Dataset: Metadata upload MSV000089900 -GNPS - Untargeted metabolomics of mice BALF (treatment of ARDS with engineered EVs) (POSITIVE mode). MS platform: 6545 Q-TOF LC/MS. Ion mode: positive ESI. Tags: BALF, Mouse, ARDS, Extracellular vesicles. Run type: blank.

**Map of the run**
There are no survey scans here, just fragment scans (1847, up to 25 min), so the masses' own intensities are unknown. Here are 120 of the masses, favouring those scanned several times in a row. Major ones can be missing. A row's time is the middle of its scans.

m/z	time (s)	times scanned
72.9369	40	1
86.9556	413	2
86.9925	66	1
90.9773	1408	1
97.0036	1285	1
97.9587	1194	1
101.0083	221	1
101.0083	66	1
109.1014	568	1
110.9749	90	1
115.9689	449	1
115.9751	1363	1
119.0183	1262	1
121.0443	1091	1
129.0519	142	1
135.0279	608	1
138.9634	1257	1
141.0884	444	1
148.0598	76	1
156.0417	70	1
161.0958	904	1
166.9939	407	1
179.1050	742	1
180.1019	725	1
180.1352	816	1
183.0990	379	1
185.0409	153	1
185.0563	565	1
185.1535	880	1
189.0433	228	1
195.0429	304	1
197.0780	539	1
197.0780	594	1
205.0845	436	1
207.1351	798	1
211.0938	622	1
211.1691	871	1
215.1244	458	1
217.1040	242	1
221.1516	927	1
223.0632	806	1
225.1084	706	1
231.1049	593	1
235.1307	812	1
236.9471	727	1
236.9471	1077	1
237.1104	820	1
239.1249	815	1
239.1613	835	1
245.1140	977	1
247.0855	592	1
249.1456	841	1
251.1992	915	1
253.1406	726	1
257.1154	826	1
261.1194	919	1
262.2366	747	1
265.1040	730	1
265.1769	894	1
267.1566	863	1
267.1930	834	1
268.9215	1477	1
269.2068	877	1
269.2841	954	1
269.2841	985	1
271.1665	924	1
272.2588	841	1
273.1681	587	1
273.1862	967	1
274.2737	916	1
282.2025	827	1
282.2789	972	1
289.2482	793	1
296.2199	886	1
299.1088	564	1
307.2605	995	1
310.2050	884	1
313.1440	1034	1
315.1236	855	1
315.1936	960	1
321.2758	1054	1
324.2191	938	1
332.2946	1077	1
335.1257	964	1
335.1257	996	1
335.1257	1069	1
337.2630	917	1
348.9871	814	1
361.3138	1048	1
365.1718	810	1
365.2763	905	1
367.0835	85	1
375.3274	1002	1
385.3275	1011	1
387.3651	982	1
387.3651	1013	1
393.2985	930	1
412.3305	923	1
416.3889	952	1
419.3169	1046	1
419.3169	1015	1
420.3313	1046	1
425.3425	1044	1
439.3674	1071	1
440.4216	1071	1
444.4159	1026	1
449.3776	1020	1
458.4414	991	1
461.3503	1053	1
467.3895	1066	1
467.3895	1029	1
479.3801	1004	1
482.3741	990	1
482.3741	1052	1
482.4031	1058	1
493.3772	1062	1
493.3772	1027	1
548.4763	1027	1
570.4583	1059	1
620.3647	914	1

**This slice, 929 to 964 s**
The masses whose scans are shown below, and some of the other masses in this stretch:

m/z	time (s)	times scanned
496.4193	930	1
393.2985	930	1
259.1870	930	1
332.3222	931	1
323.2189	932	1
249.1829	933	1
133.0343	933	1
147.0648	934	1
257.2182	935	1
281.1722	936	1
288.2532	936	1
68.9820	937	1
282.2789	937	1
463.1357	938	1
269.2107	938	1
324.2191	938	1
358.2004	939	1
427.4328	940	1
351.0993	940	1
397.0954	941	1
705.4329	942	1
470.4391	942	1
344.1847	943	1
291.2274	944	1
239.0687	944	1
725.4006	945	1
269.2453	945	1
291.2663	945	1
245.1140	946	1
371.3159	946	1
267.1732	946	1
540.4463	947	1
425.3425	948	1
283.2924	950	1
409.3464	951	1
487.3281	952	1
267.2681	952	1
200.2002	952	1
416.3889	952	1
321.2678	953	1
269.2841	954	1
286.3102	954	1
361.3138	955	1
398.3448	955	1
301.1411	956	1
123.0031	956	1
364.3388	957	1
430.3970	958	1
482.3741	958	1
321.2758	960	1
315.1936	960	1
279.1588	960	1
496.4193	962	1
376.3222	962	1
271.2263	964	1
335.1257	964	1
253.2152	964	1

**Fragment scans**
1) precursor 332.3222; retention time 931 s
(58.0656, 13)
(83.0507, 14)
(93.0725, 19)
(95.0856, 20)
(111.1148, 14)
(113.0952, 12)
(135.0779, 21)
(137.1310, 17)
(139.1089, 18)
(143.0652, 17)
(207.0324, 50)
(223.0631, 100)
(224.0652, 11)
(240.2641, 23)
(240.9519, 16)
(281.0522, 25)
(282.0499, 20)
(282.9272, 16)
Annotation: Unknown.

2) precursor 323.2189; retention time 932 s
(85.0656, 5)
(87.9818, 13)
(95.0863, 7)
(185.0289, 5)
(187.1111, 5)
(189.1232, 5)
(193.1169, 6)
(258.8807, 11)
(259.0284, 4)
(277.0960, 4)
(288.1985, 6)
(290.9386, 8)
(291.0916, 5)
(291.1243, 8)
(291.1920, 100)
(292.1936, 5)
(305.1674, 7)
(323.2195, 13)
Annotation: Losses from the precursor: CH4O to 291.1920. Tentative formulas, best first: C14H31N2O6+ 0.19.

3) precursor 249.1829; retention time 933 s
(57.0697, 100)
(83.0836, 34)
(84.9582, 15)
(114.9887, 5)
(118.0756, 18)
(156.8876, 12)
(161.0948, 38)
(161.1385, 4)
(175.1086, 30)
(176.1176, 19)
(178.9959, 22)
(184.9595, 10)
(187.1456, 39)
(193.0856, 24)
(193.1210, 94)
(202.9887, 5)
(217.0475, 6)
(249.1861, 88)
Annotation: Tentatively 3',5'-Bis(tert-butyl)-4'-hydroxyacetophenone, CC(=O)c1cc(C(C)(C)C)c(O)c(C(C)(C)C)c1 (C16H24O2, [M+H]+). A better scan would help confirm this.
Candidates for C16H24O2 [M+H]+, with the chance of each:
3',5'-Bis(tert-butyl)-4'-hydroxyacetophenone, CC(=O)c1cc(C(C)(C)C)c(O)c(C(C)(C)C)c1 (53%)
something else (47%)
Peak assignments:
57.0697 C4H9+
161.0948 C11H13O+
193.1210 C12H17O2+
249.1861 precursor

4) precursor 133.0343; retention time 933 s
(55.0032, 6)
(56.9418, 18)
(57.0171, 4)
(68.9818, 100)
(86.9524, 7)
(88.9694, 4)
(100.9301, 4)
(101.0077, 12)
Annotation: Probably not a sample metabolite as such: magnesium adduct ion, MgC3H9O4+.

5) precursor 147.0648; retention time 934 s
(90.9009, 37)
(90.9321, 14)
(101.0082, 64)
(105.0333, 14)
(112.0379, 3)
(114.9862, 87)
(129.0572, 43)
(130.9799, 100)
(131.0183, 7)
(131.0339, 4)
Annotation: Ion formula C6H11O4+; adduct and structure open. A better scan would help confirm this. Much of the strong signal is not assigned to this ion.

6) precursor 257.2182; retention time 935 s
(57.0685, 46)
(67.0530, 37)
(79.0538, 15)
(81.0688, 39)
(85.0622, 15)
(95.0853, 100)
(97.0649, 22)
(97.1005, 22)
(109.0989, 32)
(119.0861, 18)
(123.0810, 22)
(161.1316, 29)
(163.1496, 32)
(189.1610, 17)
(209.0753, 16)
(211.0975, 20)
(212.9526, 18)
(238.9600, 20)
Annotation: No confident match or formula.

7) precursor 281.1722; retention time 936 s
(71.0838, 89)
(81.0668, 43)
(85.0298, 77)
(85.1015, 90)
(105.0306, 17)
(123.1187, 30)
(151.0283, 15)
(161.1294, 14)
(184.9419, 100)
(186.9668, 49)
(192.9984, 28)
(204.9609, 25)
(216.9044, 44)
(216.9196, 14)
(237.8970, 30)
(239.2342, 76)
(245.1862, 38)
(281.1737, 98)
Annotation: Ion formula C14H26NaO4+; adduct and structure open. A better scan would help confirm this.

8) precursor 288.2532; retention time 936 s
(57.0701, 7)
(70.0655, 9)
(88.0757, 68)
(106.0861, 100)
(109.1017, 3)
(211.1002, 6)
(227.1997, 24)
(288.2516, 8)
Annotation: Level 2: Lauryl diethanolamide | C16H33NO3 | [M+H]+ | CCCCCCCCCCCC(=O)N(CCO)CCO Chain, branch and double-bond positions are not determined. Class: Fatty Acyls.
Peak assignments:
57.0701 C4H9+
70.0655 C4H8N+
88.0757 C4H10NO+
106.0861 C4H12NO2+
109.1017 C8H13+
227.1997 C14H27O2+
288.2516 precursor

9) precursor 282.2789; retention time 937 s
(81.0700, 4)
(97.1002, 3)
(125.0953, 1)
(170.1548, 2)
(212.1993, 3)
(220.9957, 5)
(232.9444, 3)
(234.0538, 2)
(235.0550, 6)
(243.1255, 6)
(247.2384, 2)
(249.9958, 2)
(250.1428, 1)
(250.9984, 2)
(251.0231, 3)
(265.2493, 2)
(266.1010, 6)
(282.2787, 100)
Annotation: Ion formula C18H36NO+; adduct and structure open. A better scan would help confirm this.

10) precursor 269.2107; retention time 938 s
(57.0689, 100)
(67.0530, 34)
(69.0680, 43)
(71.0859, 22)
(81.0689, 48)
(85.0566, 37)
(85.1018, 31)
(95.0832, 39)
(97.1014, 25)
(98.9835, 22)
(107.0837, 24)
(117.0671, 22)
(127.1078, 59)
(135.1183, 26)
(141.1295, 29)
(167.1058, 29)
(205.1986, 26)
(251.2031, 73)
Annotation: Tentative composition C16H29O3+.
Candidates for C16H28O3 [M+H]+, with the chance of each:
COC(C)(C)CCCC(C)CC=CC(C)=CC(=O)O (12%)
something else (88%)
Peak assignments:
57.0689 C4H9+
67.0530 C5H7+
69.0680 C5H9+
71.0859 C5H11+
81.0689 C6H9+
85.1018 C6H13+
97.1014 C7H13+
107.0837 C8H11+
135.1183 C10H15+
167.1058 C10H15O2+
251.2031 C16H27O2+

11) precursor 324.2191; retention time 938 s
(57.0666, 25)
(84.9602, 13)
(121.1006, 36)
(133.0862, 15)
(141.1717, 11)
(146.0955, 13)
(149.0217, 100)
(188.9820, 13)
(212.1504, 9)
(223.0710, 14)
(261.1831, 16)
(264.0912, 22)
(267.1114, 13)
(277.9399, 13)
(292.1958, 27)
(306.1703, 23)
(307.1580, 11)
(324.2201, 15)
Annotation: Tentative composition C18H30NO4+.

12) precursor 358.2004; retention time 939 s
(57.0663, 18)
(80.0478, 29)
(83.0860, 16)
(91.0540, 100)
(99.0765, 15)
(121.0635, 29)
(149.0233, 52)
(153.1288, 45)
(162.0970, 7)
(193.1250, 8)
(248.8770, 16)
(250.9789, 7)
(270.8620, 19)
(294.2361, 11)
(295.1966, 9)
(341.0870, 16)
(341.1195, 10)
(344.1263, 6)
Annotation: Tentative composition C21H28NO4+. A better scan would help confirm this.
Peak assignments:
80.0478 C5H6N+
83.0860 C6H11+
91.0540 C7H7+
121.0635 C8H9O+
149.0233 C8H5O3+
153.1288 C10H17O+

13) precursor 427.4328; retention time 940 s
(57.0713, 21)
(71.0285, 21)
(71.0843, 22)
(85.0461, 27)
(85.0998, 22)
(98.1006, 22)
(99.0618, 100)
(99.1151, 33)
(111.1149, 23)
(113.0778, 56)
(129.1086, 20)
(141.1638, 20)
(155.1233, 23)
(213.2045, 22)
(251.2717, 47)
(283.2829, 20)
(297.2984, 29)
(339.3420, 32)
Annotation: Not annotated.

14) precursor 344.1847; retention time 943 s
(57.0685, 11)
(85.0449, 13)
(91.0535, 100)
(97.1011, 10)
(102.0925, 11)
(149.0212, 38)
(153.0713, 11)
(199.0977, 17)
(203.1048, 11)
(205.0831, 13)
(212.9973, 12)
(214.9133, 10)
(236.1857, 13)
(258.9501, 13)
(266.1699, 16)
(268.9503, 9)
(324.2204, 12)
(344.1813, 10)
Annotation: Unassigned.

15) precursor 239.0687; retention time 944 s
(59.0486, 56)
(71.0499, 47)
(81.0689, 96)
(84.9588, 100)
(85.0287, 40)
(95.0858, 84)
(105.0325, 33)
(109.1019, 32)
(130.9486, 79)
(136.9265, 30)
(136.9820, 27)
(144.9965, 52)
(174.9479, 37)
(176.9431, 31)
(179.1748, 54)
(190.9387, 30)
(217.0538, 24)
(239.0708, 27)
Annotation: Not annotated.

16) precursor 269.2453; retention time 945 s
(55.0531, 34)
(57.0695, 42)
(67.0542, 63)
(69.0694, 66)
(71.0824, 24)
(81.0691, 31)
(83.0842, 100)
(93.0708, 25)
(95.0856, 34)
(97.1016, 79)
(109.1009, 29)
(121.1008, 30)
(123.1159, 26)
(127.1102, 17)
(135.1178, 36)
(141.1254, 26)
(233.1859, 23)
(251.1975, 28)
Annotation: Ion formula C17H33O2+; adduct and structure open. A better scan would help confirm this.
Peak assignments:
55.0531 C4H7+
57.0695 C4H9+
67.0542 C5H7+
69.0694 C5H9+
81.0691 C6H9+
83.0842 C6H11+
93.0708 C7H9+
95.0856 C7H11+
97.1016 C7H13+
109.1009 C8H13+
121.1008 C9H13+
123.1159 C9H15+
127.1102 C8H15O+
135.1178 C10H15+

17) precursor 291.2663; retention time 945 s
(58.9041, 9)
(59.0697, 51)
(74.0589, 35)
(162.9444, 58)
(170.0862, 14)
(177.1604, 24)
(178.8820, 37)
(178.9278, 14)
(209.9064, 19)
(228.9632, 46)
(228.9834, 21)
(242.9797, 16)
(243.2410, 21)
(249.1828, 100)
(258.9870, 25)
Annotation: Tentative composition C18H36NaO+. Another ion of the same compound would help confirm this.

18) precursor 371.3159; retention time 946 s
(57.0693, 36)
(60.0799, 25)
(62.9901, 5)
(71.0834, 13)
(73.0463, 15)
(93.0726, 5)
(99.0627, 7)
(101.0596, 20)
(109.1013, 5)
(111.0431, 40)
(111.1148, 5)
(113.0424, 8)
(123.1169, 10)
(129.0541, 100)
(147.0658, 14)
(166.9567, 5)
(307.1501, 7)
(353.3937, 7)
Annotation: Ion formula C22H43O4+; adduct and structure open.
Peak assignments:
57.0693 C4H9+
101.0596 C5H9O2+
109.1013 C8H13+
111.0431 C6H7O2+
123.1169 C9H15+
129.0541 C6H9O3+
147.0658 C6H11O4+

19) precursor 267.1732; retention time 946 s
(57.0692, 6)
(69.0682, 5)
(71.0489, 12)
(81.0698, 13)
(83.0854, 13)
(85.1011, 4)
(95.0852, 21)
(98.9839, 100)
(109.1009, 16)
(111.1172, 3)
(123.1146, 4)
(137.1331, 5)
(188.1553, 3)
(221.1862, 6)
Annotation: C12H28O4P+; most likely C12H27O4P as [M+H]+. No structure assigned. Likely class: Organic phosphoric acids and derivatives.
Candidates for C12H27O4P [M+H]+, with the chance of each:
Dodecyl dihydrogen phosphate, CCCCCCCCCCCCOP(=O)(O)O (22%)
something else (78%)
Peak assignments:
57.0692 C4H9+
69.0682 C5H9+
71.0489 C4H7O+
81.0698 C6H9+
83.0854 C6H11+
95.0852 C7H11+
98.9839 H4O4P+
109.1009 C8H13+
137.1331 C10H17+

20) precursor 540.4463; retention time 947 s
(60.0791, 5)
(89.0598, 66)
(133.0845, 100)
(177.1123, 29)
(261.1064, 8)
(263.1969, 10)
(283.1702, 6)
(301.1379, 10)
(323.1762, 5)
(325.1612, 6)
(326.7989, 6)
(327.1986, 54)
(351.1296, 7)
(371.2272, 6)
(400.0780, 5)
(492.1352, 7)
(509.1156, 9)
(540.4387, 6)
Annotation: Unknown.

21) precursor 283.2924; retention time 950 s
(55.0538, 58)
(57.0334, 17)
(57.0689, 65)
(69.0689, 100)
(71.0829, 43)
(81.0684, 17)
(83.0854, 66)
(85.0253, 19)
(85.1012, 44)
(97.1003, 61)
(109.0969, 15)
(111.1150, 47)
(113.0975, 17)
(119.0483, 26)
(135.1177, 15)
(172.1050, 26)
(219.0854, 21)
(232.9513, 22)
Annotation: No confident match or formula.

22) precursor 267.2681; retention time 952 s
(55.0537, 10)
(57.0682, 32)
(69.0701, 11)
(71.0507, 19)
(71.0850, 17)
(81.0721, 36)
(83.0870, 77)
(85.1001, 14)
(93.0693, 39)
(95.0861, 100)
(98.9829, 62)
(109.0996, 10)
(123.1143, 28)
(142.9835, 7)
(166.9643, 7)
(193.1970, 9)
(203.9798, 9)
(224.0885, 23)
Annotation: C18H35O+; most likely C18H34O as [M+H]+. No structure assigned. Likely class: Fatty Acyls.
Peak assignments:
55.0537 C4H7+
57.0682 C4H9+
69.0701 C5H9+
71.0507 C4H7O+
71.0850 C5H11+
83.0870 C6H11+
85.1001 C6H13+
93.0693 C7H9+
95.0861 C7H11+
109.0996 C8H13+
193.1970 C14H25+

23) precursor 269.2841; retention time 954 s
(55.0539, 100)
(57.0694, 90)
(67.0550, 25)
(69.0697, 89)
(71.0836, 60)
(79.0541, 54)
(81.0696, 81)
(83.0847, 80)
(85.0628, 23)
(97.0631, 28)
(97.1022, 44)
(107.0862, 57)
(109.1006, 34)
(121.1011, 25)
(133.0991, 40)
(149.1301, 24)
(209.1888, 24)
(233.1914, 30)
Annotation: Tentative composition C18H37O+.
Peak assignments:
55.0539 C4H7+
57.0694 C4H9+
67.0550 C5H7+
69.0697 C5H9+
71.0836 C5H11+
81.0696 C6H9+
83.0847 C6H11+
97.1022 C7H13+
109.1006 C8H13+

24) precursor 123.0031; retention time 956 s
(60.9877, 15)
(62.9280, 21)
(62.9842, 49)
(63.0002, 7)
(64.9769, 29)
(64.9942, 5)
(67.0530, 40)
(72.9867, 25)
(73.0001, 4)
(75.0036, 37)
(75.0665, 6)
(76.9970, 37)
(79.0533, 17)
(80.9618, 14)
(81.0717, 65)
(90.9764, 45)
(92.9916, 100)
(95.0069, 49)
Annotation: Losses from the precursor: CO to 95.0069, CH2O to 92.9916, CH4O to 90.9764, CH2O2 to 76.9970.

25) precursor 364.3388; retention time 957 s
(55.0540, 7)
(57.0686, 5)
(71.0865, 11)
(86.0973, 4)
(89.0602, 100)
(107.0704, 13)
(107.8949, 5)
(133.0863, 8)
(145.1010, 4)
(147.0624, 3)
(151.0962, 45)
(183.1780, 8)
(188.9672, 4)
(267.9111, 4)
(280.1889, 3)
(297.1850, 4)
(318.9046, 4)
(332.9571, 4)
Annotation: No confident match or formula.

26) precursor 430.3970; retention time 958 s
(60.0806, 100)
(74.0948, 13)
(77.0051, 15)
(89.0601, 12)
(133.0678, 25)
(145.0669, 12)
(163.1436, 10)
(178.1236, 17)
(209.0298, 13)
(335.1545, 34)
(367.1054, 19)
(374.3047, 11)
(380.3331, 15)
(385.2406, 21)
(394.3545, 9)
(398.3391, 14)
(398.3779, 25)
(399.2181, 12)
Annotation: Unknown.

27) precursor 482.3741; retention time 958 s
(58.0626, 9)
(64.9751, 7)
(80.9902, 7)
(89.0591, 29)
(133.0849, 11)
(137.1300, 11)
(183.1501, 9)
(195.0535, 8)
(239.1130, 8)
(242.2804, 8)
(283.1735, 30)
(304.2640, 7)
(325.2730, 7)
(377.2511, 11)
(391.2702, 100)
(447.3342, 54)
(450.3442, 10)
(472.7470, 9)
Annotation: Tentative composition C24H52NO8+. The call may need more than this one scan.
Candidates for C24H48O8 [M+NH4]+, with the chance of each:
3,6,9,12,15,18-Hexaoxatriacontanoic acid, CCCCCCCCCCCCOCCOCCOCCOCCOCCOCC(=O)O (7%)
CCCCCCCCCCCCOC(=O)COCCOCCOCCOCCOCCO (in silico) (3%)
something else (90%)
Peak assignments:
89.0591 C4H9O2+
133.0849 C6H13O3+
239.1130 C9H19O7+
283.1735 C12H27O7+
447.3342 C24H47O7+
450.3442 C23H48NO7+

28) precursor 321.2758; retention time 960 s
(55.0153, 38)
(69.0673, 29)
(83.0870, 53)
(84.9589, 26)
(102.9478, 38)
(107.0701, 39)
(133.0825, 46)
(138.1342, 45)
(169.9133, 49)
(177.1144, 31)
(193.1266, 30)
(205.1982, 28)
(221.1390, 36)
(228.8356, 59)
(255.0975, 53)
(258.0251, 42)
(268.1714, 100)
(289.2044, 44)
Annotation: No confident match or formula.

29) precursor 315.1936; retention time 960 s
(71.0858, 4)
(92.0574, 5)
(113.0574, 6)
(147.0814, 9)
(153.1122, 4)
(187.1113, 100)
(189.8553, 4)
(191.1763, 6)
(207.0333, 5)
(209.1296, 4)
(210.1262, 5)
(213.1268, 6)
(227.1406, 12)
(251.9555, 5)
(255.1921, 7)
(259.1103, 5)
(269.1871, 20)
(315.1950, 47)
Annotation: Level 3: C20H26O3 | [M+H]+ | 1,4a-dimethyl-9-oxo-7-propan-2-yl-3,4,10,10a-tetrahydro-2H-phenanthrene-1-carboxylic acid or isomer | CC(C)c1ccc2c(c1)C(=O)CC1C(C)(C(=O)O)CCCC21C. Belongs to Lipids and lipid-like molecules / Prenol lipids.
Peak assignments:
147.0814 C10H11O+
187.1113 C13H15O+
213.1268 C15H17O+
227.1406 C16H19O+
269.1871 C19H25O+
315.1950 precursor

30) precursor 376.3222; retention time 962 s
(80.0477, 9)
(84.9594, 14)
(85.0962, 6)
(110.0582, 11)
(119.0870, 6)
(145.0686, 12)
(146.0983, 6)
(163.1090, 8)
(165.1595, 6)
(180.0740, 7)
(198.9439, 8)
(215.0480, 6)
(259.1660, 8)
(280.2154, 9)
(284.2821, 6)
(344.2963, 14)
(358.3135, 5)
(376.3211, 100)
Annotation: Tentative composition C24H42NO2+.

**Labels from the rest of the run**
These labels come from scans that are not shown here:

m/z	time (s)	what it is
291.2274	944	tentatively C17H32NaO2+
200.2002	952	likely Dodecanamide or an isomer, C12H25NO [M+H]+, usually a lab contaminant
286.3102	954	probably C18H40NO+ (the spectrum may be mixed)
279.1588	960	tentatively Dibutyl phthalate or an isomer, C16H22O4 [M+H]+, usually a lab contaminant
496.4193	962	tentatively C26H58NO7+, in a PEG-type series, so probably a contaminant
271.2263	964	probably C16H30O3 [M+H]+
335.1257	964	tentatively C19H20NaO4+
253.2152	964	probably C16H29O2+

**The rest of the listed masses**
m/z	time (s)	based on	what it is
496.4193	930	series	likely a PEG-type polymer or detergent, one of a series 44.026 Da apart in neutral mass
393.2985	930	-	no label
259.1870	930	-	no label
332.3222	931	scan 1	no label
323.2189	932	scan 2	no label
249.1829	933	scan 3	tentatively 3',5'-Bis(tert-butyl)-4'-hydroxyacetophenone, C16H24O2 [M+H]+, usually a lab contaminant
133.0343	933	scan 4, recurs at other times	probably a magnesium adduct ion (perhaps background, or a peak's tail)
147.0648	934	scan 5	probably C6H11O4+ (the spectrum may be mixed)
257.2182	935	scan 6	no label
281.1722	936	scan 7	probably C14H26NaO4+
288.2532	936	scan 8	putatively Lauryl diethanolamide or an isomer, C16H33NO3 [M+H]+, usually a lab contaminant
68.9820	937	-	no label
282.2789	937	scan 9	probably C18H36NO+
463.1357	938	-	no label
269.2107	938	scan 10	tentatively C16H29O3+
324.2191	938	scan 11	tentatively C18H30NO4+
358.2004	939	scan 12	tentatively C21H28NO4+
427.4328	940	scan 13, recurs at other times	no label (perhaps background, or a peak's tail)
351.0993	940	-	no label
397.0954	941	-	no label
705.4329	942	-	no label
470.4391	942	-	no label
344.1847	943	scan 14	no label
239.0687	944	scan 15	no label
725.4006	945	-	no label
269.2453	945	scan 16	probably C17H33O2+
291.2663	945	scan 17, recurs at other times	tentatively C18H36NaO+ (perhaps background, or a peak's tail)
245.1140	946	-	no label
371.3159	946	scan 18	C22H43O4+
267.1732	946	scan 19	probably C12H27O4P [M+H]+
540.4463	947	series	likely a PEG-type polymer or detergent, one of a series 44.026 Da apart in neutral mass
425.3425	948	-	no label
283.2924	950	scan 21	no label
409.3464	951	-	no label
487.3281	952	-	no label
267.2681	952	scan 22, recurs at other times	probably C18H34O [M+H]+ (perhaps background, or a peak's tail)
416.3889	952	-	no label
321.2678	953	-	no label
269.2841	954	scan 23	tentatively C18H37O+
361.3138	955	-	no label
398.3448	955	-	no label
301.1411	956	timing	probably [M+Na]+ of the molecule that gives 279.1588 (tentatively Dibutyl phthalate or an isomer), usually a lab contaminant
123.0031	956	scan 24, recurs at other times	no label (perhaps background, or a peak's tail)
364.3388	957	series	likely a PEG-type polymer or detergent, one of a series 44.026 Da apart in neutral mass
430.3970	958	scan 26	no label
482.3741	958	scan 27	tentatively C24H52NO8+
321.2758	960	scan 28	no label
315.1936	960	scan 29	tentatively 1,4a-dimethyl-9-oxo-7-propan-2-yl-3,4,10,10a-tetrahydro-2H-phenanthrene-1-carboxylic acid or an isomer, C20H26O3 [M+H]+
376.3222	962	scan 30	tentatively C24H42NO2+

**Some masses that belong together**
- At 960 s, 2 masses probably come from one molecule, tentatively Dibutyl phthalate or an isomer (C16H22O4), usually a lab contaminant: 279.1588 [M+H]+ and 301.1411 [M+Na]+.